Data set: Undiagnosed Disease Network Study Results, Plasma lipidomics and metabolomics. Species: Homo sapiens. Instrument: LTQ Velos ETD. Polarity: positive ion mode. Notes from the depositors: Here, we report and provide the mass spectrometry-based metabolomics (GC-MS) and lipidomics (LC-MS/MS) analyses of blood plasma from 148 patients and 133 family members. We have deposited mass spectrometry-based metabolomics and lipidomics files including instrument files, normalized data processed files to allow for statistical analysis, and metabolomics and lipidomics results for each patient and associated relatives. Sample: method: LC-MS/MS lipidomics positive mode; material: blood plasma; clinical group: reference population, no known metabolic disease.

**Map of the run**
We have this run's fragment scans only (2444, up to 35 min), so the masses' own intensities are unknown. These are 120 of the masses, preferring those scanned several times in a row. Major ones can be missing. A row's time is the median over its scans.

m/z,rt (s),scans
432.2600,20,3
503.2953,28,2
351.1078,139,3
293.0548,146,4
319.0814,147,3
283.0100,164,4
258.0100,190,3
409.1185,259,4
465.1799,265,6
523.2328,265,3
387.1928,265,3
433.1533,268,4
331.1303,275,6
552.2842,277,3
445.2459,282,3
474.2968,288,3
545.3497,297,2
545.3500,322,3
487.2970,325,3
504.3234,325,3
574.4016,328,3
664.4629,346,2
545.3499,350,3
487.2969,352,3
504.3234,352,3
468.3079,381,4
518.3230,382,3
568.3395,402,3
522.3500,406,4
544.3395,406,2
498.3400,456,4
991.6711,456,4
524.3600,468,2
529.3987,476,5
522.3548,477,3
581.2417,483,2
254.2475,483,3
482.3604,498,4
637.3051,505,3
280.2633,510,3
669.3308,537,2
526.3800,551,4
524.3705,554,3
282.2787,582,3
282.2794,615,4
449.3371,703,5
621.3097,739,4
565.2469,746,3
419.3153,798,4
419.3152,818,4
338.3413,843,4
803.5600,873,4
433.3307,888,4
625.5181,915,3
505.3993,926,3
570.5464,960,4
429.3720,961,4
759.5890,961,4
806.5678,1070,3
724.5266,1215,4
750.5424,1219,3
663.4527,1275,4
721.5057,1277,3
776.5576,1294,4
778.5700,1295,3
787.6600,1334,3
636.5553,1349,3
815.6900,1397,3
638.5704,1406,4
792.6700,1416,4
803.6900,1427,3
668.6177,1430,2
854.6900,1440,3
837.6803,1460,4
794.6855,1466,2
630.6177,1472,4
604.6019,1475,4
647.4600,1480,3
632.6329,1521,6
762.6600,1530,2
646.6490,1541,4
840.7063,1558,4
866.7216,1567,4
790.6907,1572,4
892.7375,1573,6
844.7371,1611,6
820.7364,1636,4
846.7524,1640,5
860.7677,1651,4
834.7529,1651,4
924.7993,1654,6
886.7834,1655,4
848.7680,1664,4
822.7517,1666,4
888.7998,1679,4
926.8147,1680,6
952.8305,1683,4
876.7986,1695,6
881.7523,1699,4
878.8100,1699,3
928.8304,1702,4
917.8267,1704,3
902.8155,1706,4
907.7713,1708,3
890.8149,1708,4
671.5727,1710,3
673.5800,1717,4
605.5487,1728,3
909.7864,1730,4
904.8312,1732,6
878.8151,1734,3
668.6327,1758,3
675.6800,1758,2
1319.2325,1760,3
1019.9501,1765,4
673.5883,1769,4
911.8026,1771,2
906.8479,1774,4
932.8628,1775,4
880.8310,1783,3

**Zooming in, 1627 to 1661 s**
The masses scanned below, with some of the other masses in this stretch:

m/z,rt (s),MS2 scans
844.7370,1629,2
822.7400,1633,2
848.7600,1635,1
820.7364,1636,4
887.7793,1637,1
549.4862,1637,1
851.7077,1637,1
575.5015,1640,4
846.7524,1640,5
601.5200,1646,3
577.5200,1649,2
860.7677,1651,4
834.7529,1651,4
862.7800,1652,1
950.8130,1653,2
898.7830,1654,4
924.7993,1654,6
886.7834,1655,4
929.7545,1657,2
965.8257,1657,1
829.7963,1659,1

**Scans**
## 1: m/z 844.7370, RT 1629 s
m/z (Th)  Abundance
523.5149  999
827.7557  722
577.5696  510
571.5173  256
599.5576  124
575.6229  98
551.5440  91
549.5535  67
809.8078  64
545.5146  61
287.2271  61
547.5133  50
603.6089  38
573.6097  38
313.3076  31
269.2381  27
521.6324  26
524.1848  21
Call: Ion formula probably C53H98NO6+.

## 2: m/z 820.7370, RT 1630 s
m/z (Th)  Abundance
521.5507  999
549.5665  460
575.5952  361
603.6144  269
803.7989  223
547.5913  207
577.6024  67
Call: Ion formula probably C51H98NO6+. A better scan would help confirm this.

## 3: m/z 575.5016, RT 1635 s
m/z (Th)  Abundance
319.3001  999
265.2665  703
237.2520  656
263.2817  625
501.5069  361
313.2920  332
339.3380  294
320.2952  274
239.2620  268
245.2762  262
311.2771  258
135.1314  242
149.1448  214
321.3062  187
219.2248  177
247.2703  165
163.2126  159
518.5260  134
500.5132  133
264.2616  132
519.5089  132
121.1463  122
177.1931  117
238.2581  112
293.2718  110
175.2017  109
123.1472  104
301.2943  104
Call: Ion formula probably C37H67O4+.

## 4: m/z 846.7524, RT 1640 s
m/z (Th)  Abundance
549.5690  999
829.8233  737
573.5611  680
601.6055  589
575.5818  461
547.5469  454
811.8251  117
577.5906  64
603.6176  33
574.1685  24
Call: Ion formula probably C53H100NO6+.

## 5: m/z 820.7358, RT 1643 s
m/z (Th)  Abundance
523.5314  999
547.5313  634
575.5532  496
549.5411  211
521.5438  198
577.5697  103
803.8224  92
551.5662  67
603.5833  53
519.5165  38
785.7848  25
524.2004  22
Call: The ion is C51H98NO6+. A better scan would help confirm this.

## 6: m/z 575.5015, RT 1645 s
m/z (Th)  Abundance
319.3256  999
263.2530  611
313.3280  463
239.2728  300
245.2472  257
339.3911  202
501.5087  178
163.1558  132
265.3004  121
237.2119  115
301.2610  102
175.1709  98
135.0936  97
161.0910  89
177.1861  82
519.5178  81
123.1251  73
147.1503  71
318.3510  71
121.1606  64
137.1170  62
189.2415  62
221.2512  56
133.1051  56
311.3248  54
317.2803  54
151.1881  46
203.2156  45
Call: Ion formula probably C37H67O4+. A better scan would help confirm this.

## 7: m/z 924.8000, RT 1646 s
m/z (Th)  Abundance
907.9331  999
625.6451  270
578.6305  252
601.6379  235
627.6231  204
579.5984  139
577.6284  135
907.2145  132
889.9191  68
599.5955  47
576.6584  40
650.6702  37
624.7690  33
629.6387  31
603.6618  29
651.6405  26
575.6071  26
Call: Ion formula probably C59H106NO6+.

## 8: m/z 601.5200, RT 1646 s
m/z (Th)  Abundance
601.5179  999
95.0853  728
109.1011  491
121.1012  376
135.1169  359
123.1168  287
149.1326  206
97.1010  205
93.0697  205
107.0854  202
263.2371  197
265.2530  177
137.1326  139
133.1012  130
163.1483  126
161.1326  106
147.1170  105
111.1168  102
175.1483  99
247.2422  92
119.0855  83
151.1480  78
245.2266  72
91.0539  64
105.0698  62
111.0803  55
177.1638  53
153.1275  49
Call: C39H69O4+; most likely C39H70O5 as [M+H-H2O]+. No structure assigned.
Peak formulas, by exact mass:
91.0539 C7H7+
93.0697 C7H9+
95.0853 C7H11+
97.1010 C7H13+
105.0698 C8H9+
107.0854 C8H11+
109.1011 C8H13+
111.0803 C7H11O+
111.1168 C8H15+
119.0855 C9H11+
121.1012 C9H13+
123.1168 C9H15+
133.1012 C10H13+
135.1169 C10H15+
137.1326 C10H17+
147.1170 C11H15+
149.1326 C11H17+
151.1480 C11H19+
153.1275 C10H17O+
161.1326 C12H17+
163.1483 C12H19+
175.1483 C13H19+
177.1638 C13H21+
245.2266 C18H29+
247.2422 C18H31+
263.2371 C18H31O+
265.2530 C18H33O+
601.5179 C39H69O4+ (precursor)

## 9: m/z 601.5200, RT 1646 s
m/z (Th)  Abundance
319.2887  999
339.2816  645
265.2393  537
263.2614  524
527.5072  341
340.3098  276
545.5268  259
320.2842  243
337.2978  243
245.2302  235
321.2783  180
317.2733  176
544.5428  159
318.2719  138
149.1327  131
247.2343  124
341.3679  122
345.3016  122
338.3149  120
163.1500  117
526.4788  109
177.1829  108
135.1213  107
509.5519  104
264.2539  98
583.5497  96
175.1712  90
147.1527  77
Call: Ion formula probably C39H69O4+. A better scan would help confirm this.

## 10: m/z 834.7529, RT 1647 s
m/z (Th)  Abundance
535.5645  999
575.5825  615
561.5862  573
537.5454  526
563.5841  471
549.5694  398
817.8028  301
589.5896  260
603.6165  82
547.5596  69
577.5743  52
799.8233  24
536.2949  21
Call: Ion formula probably C52H100NO6+.

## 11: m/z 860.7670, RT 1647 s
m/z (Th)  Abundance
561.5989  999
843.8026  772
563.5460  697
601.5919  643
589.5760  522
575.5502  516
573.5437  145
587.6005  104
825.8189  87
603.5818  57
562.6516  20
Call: The ion is C54H102NO6+. A better scan would help confirm this.

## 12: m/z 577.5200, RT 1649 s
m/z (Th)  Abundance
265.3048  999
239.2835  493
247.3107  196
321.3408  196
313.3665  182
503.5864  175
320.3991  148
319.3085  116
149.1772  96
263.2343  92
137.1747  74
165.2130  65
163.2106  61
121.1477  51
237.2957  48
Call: The ion is C37H69O4+. A better scan would help confirm this.

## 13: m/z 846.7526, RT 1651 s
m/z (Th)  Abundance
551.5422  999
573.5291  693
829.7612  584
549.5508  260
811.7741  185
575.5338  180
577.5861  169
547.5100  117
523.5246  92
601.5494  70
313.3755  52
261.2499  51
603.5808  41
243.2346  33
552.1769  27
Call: The ion is C53H100NO6+. A better scan would help confirm this.

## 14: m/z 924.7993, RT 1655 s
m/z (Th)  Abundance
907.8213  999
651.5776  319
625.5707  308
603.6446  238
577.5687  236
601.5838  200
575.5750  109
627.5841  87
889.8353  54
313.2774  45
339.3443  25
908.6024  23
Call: Ion formula probably C59H106NO6+.

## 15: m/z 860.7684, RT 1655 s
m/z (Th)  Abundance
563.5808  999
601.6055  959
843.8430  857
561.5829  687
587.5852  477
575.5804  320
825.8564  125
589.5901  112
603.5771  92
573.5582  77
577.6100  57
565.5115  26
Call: The ion is C54H102NO6+. A better scan would help confirm this.

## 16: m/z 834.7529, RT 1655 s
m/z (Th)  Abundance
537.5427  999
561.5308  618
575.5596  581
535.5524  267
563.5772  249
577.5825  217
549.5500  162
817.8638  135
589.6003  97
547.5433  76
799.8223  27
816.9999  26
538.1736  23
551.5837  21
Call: Ion formula probably C52H100NO6+.

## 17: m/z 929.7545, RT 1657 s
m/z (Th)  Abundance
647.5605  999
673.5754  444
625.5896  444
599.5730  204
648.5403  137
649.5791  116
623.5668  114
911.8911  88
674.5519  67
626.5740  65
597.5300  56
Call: C59H102NaO6+; most likely C59H102O6 as [M+Na]+. No structure assigned. Likely class: Glycerolipids. A better scan would help confirm this.

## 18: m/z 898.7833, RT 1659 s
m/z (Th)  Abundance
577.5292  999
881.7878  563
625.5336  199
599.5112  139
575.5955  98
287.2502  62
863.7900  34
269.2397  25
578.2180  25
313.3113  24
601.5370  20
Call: The ion is C57H104NO6+.

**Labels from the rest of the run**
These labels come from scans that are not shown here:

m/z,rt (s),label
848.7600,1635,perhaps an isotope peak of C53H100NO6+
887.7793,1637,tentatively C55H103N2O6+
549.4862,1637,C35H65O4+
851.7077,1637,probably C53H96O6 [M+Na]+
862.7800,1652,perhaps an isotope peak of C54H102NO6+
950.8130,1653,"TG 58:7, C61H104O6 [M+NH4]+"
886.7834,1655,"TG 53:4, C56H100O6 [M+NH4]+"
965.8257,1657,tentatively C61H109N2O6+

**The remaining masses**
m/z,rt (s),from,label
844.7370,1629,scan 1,tentatively C53H98NO6+
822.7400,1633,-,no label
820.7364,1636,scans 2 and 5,tentatively C51H98NO6+
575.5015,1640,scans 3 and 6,tentatively C37H67O4+
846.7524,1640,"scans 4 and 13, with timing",probably [M+NH4]+ of the molecule that gives 851.7077 (C53H96O6)
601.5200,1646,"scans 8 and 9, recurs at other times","probably C39H70O5 [M+H-H2O]+ (perhaps background, or a peak's tail)"
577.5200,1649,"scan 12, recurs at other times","probably C37H69O4+ (perhaps background, or a peak's tail)"
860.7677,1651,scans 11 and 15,probably C54H102NO6+
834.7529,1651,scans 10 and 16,tentatively C52H100NO6+
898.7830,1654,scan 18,probably C57H104NO6+
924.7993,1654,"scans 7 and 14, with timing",probably [M+NH4]+ of the molecule that gives 929.7545 (C59H102O6)
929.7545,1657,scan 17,probably C59H102O6 [M+Na]+
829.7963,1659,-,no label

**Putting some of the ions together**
- At 1637 s, 2 masses probably come from one molecule, C53H96O6: 851.7077 [M+Na]+ and 846.7524 [M+NH4]+.
- At 1657 s, 2 masses probably come from one molecule, C59H102O6: 929.7545 [M+Na]+ and 924.7993 [M+NH4]+.